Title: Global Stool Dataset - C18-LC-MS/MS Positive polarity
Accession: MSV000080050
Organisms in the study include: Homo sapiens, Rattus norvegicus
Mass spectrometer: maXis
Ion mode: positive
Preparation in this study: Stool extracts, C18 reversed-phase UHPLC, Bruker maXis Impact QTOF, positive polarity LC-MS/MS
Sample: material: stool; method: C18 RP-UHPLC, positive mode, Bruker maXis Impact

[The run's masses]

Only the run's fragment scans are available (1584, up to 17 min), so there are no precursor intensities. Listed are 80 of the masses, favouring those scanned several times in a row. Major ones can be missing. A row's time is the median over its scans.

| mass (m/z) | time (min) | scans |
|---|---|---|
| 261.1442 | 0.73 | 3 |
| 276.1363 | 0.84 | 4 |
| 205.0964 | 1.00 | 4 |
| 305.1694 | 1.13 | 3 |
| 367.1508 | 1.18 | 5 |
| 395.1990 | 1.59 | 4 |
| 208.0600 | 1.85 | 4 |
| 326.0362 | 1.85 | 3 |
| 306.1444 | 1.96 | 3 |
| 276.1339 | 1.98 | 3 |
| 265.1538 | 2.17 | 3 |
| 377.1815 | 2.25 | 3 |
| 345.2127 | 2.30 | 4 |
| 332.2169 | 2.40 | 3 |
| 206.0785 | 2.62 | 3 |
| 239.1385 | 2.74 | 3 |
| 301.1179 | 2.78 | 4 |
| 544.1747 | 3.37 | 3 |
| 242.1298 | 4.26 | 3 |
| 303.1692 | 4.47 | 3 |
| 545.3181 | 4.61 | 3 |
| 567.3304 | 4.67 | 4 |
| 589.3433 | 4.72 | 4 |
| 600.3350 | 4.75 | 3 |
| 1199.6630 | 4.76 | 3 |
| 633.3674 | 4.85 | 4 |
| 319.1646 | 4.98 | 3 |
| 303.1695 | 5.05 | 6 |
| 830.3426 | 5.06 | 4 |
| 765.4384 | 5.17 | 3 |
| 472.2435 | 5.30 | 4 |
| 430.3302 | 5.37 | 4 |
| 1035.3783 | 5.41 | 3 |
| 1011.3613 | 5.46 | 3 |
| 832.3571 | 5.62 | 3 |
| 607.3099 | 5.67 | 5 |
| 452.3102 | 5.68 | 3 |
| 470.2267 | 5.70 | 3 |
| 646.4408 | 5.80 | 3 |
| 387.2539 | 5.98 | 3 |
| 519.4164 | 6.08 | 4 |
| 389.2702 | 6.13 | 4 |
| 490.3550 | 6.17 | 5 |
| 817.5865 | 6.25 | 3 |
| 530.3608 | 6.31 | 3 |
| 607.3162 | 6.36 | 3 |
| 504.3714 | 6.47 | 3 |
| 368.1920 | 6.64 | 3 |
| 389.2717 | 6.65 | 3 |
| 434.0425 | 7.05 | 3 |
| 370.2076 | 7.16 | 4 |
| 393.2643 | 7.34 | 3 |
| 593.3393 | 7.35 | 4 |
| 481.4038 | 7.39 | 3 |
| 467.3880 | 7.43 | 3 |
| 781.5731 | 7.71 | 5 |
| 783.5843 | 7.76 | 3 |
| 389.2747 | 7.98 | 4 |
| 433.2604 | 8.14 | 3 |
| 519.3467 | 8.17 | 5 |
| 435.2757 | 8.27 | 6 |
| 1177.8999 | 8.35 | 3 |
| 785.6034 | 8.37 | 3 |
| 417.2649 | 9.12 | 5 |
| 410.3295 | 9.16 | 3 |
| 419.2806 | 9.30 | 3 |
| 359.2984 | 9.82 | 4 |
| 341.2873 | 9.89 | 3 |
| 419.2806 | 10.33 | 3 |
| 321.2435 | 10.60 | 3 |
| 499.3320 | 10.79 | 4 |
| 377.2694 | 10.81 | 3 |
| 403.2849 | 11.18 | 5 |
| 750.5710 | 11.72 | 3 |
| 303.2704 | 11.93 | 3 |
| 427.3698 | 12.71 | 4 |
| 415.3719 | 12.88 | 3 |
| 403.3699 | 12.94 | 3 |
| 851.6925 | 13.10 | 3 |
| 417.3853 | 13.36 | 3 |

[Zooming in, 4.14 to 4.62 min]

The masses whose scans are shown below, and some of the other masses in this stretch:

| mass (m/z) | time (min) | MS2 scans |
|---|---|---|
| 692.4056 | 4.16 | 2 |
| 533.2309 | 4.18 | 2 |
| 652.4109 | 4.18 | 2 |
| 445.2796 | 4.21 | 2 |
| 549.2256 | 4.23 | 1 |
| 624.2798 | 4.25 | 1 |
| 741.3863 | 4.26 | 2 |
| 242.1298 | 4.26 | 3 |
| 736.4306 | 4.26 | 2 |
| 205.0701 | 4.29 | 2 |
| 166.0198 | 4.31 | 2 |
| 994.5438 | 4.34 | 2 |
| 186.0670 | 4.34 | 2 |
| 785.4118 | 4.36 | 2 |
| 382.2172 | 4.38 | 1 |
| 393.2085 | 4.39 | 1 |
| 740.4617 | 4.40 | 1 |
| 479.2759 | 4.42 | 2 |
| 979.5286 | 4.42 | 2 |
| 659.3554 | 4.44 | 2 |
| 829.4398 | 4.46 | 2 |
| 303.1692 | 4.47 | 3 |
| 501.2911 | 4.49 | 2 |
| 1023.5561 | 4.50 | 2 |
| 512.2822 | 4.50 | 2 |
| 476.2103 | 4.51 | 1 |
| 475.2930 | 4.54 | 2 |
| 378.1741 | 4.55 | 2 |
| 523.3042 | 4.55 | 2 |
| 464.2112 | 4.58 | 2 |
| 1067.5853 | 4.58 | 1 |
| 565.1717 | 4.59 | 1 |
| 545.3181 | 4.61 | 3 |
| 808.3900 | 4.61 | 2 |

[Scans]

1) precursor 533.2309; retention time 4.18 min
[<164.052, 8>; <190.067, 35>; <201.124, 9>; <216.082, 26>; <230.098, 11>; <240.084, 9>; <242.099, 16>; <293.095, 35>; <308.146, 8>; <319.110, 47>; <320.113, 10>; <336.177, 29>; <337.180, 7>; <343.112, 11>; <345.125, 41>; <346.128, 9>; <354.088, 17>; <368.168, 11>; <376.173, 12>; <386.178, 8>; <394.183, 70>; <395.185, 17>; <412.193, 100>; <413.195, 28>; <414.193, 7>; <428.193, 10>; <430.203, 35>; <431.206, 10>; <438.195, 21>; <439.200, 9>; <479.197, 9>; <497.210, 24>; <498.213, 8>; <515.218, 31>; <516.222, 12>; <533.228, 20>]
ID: Neutral losses: H2O to 515.218, 2 H2O to 497.210. Formula candidates: C30H33N2O7+, score 0.21. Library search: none.

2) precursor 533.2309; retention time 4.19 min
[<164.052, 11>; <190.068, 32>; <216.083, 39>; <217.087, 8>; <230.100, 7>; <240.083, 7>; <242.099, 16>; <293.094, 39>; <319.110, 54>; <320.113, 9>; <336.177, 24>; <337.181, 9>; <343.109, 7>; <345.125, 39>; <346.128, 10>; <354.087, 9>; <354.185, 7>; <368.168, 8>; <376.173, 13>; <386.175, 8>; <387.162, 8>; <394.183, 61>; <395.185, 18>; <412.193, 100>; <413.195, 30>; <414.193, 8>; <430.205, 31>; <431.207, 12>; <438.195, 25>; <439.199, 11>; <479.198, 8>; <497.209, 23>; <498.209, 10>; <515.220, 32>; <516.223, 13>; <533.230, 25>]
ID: Neutral losses: H2O to 515.220, 2 H2O to 497.209. Formula candidates: C22H37N4O9S+, score 0.13. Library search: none.

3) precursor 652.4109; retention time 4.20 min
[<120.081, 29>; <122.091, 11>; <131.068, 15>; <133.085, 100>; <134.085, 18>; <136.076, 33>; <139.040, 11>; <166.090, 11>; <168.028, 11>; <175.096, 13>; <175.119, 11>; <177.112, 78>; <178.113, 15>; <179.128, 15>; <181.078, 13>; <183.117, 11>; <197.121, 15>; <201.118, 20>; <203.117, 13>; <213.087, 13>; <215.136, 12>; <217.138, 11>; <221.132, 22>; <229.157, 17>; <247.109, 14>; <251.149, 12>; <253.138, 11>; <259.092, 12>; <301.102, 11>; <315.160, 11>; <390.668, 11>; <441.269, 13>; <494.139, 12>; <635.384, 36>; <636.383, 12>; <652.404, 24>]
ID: Ion formula probably C28H62NO15+. Confidence 0.60.
Peak assignments: 133.085 C6H13O3+; 139.040 C7H7O3+; 168.028 C7H6NO4+; 175.096 C8H15O4+; 177.112 C8H17O4+; 179.128 C8H19O4+; 183.117 C14H15+; 221.132 C17H17+; 251.149 C11H23O6+; 315.160 C19H23O4+; 635.384 C28H59O15+; 636.383 C27H58NO15+

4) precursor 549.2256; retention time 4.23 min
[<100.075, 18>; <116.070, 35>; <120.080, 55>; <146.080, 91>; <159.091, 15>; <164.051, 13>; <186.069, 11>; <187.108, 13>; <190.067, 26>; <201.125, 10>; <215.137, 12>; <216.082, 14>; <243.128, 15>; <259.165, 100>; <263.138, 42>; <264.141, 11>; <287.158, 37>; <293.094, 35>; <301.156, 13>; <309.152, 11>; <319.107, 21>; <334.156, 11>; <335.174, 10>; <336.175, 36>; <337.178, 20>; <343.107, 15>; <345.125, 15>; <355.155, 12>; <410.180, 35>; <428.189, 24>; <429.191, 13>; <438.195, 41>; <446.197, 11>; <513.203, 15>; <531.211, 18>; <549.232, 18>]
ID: Neutral losses: H2O to 531.211, 2 H2O to 513.203. Small ions: 146.080 C6H12NO3+, 116.070 C5H10NO2+. Formula: undetermined. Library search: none.

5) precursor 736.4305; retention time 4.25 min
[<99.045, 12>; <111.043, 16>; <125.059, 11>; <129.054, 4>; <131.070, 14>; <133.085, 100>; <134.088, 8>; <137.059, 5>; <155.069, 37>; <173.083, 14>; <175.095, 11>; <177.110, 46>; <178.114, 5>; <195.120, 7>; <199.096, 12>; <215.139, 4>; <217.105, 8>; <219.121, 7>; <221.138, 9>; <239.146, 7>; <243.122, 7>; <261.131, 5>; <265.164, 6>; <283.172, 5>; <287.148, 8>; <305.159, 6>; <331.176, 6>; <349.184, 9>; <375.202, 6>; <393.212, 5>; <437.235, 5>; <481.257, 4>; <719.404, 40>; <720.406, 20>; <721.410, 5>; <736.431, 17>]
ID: C32H66NO17+; most likely C32H62O17 as [M+NH4]+. No structure assigned. This scan alone may not settle the call. Confidence 0.75.
Peak assignments: 99.045 C5H7O2+; 111.043 C6H7O2+; 125.059 C7H9O2+; 129.054 C6H9O3+; 131.070 C6H11O3+; 155.069 C8H11O3+; 199.096 C10H15O4+; 221.138 C10H21O5+; 239.146 C17H19O+; 243.122 C12H19O5+; 265.164 C12H25O6+; 283.172 C19H23O2+; 287.148 C14H23O6+; 305.159 C14H25O7+; 331.176 C16H27O7+; 375.202 C18H31O8+; 393.212 C18H33O9+; 719.404 C32H63O17+; 736.431 precursor

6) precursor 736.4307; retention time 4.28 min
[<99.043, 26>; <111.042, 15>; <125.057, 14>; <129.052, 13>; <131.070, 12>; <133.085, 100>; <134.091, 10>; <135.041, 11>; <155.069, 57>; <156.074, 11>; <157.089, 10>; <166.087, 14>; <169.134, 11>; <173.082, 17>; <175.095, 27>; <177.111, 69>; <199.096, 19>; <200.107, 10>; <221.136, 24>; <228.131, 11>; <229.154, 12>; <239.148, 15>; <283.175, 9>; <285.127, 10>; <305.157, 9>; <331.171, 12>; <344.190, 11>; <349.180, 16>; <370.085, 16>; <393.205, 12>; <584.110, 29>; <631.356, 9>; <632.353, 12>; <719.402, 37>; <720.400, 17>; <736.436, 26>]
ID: C32H66NO17+; most likely C32H62O17 as [M+NH4]+. No structure assigned. This scan alone may not settle the call. Confidence 0.74.
Peak assignments: 99.043 C5H7O2+; 131.070 C6H11O3+; 133.085 C6H13O3+; 166.087 C9H12NO2+; 173.082 C8H13O4+; 177.111 C8H17O4+; 199.096 C10H15O4+; 200.107 C13H14NO+; 239.148 C10H23O6+; 283.175 C12H27O7+; 285.127 C21H17O+; 305.157 C21H21O2+; 331.171 C23H23O2+; 349.180 C23H25O3+; 393.205 C25H29O4+; 631.356 C28H55O15+; 632.353 C27H54NO15+; 719.402 C32H63O17+; 720.400 C31H62NO17+; 736.436 precursor

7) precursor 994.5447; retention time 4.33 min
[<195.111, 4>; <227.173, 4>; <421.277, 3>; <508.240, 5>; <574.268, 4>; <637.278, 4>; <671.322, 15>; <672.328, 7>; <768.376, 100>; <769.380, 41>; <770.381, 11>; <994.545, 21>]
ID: Ion formula probably C46H76N9O15+. Confidence 0.66. Likely class: Polypeptides.
Peak assignments: 227.173 C8H19N8+; 994.545 precursor

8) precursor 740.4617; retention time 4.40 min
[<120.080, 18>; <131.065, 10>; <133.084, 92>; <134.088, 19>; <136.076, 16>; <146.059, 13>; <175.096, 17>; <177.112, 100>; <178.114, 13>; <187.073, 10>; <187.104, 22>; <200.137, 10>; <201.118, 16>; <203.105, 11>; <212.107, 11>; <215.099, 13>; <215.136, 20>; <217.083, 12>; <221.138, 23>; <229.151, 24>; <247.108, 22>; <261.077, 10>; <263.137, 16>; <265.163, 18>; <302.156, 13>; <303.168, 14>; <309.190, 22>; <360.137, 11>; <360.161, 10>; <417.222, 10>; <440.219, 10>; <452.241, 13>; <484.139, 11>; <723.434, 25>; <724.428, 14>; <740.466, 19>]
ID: Ion formula probably C32H70NO17+. This scan alone may not settle the call.

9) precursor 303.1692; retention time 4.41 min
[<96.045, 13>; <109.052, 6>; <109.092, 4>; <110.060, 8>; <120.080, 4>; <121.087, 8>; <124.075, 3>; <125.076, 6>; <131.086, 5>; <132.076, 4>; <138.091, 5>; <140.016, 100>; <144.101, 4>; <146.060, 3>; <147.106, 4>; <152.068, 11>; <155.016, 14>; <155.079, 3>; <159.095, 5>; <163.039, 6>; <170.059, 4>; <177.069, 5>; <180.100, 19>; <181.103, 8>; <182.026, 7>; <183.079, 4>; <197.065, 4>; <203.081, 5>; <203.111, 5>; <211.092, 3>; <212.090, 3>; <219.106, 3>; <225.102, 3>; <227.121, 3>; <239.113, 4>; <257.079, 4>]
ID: Ion formula probably C15H24N2NaO3+. This scan alone may not settle the call. Much of the strong signal is not assigned to this ion.

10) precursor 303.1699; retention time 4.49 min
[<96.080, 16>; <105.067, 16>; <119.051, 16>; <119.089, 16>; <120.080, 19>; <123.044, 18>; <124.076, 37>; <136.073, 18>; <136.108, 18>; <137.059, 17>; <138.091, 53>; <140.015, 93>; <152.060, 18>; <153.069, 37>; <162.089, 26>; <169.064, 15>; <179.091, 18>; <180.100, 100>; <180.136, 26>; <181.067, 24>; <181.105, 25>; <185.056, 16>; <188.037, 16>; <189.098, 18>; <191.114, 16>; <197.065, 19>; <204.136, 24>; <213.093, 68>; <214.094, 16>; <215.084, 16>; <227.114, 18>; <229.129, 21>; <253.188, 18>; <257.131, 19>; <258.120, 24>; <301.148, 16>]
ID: Ion formula probably C17H23N2O3+. This scan alone may not settle the call. Much of the strong signal is not assigned to this ion.

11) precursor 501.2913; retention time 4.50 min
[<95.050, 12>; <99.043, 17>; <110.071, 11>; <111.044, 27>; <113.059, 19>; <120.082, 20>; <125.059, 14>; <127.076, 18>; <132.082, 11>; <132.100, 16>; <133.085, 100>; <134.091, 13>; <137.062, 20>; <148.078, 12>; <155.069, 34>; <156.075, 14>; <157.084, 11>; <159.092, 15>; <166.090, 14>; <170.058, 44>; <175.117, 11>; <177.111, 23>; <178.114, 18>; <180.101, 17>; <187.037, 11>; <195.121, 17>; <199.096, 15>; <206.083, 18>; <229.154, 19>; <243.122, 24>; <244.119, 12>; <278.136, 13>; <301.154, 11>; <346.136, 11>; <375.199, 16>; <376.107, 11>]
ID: Small ions: 132.082 C9H10N+, 120.082 C8H10N+. Commonly read as 120.082 (phenylalanine immonium), though other structures fit. Formula: undetermined. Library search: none.

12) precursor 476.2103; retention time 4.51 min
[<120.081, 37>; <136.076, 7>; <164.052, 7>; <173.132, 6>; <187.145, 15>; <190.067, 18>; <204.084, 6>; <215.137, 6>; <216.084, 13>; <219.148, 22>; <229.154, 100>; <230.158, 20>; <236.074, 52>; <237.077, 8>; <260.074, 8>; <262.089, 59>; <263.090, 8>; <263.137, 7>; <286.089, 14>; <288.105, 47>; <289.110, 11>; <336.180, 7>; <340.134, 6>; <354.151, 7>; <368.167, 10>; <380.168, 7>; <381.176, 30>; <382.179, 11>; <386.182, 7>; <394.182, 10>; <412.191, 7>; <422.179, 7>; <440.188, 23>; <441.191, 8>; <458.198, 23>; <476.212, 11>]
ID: Neutral losses: H2O to 458.198, 2 H2O to 440.188. Formula candidates: C20H34N3O8S+, score 0.16. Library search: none.

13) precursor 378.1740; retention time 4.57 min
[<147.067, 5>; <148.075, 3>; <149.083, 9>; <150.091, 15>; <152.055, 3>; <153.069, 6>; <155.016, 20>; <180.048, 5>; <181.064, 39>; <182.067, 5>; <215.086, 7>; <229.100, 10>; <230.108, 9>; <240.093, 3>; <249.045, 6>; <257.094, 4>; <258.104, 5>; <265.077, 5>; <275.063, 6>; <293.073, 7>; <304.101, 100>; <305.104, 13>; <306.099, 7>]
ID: C20H28NO4S+; most likely C20H27NO4S as [M+H]+. No structure assigned. This scan alone may not settle the call. Confidence 0.88.
Peak assignments: 149.083 C6H13O4+; 150.091 C9H12NO+; 153.069 C12H9+; 155.016 C7H7O2S+; 180.048 C9H10NOS+; 215.086 C17H11+; 229.100 C18H13+; 304.101 C16H18NO3S+

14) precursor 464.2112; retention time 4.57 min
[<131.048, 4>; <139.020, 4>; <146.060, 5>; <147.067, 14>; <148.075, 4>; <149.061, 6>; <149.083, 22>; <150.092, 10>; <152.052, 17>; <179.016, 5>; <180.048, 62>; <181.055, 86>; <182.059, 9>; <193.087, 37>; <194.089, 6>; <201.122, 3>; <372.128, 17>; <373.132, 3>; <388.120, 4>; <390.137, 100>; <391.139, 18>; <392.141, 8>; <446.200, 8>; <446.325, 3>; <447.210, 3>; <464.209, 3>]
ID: Formula candidates: C19H34N3O8S+, score 0.09. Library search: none.

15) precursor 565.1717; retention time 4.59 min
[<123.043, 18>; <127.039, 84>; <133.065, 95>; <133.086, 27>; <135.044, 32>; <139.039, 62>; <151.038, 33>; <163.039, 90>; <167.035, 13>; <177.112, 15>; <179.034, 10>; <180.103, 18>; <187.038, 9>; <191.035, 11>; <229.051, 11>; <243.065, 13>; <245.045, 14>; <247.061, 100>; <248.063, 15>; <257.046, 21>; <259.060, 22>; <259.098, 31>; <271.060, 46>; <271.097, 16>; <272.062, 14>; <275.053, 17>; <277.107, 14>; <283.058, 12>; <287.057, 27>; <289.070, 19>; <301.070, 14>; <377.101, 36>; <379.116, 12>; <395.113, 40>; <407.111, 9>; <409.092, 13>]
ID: C30H29O11+; most likely C30H28O11 as [M+H]+. No structure assigned. Confidence 0.76.
Peak assignments: 127.039 C6H7O3+; 133.065 C9H9O+; 133.086 C6H13O3+; 135.044 C8H7O2+; 139.039 C7H7O3+; 151.038 C8H7O3+; 163.039 C9H7O3+; 167.035 C8H7O4+; 177.112 C8H17O4+; 179.034 C9H7O4+; 187.038 C11H7O3+; 191.035 C10H7O4+; 229.051 C13H9O4+; 243.065 C14H11O4+; 245.045 C13H9O5+; 247.061 C13H11O5+; 257.046 C14H9O5+; 259.060 C14H11O5+; 259.098 C15H15O4+; 271.060 C15H11O5+; 271.097 C16H15O4+; 277.107 C15H17O5+; 287.057 C15H11O6+; 289.070 C15H13O6+; 301.070 C16H13O6+; 377.101 C22H17O6+; 379.116 C22H19O6+; 395.113 C22H19O7+; 407.111 C23H19O7+; 409.092 C22H17O8+

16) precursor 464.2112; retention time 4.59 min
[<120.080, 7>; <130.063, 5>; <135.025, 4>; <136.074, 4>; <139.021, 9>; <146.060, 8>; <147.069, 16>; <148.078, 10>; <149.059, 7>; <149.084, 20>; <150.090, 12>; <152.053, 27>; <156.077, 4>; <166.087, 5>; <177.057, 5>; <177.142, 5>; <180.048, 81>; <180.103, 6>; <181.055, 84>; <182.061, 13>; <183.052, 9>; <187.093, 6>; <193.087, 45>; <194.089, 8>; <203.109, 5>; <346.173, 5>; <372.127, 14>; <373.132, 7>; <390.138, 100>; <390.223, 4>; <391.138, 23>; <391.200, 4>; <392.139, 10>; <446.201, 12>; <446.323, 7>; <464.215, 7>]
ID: Neutral losses: H2O to 446.201. Formula candidates: C19H34N3O8S+, score 0.09. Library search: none.

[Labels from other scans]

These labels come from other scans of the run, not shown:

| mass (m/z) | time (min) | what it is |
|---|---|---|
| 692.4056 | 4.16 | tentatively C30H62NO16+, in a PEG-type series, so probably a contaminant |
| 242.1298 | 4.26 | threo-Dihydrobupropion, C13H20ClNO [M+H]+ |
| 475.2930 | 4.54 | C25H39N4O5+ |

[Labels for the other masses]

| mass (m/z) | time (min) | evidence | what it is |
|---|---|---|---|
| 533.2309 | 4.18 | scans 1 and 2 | unassigned |
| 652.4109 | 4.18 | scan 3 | tentatively C28H62NO15+, in a PEG-type series, so probably a contaminant |
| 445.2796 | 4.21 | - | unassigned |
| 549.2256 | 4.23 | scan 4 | unassigned |
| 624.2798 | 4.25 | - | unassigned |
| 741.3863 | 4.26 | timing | probably [M+Na]+ of the molecule that gives 736.4306 (C32H62O17), in a PEG-type series, so probably a contaminant |
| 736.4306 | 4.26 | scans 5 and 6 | probably C32H62O17 [M+NH4]+, in a PEG-type series, so probably a contaminant |
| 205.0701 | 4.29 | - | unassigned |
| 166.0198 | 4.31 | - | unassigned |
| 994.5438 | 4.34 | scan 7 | tentatively C46H76N9O15+ |
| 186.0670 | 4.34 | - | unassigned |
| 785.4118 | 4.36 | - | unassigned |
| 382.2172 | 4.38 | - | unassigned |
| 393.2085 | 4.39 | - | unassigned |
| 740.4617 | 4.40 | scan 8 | tentatively C32H70NO17+ |
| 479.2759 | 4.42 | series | probably a PEG-type polymer or detergent, in a series 44.026 Da apart in neutral mass |
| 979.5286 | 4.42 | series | probably a PEG-type polymer or detergent, in a series 44.026 Da apart in neutral mass |
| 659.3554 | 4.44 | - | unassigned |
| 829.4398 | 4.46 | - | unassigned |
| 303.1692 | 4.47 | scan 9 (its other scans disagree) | tentatively C15H24N2NaO3+ (the spectrum may be mixed) |
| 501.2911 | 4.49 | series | probably a PEG-type polymer or detergent, in a series 44.026 Da apart in neutral mass |
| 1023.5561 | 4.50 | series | probably a PEG-type polymer or detergent, in a series 44.026 Da apart in neutral mass |
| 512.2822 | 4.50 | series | probably a PEG-type polymer or detergent, in a series 44.026 Da apart in neutral mass |
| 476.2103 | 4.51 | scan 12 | unassigned |
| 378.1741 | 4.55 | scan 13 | probably C20H27NO4S [M+H]+ |
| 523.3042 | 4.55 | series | probably a PEG-type polymer or detergent, in a series 44.026 Da apart in neutral mass |
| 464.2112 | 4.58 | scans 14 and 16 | unassigned |
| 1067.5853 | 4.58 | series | probably a PEG-type polymer or detergent, in a series 44.026 Da apart in neutral mass |
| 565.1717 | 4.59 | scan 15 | probably C30H28O11 [M+H]+ |
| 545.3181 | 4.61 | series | probably a PEG-type polymer or detergent, in a series 44.026 Da apart in neutral mass |
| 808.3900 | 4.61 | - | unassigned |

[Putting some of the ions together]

- At 4.26 min, 2 masses probably come from one molecule, C32H62O17, in a PEG-type series, so probably a contaminant: 736.4306 [M+NH4]+ and 741.3863 [M+Na]+.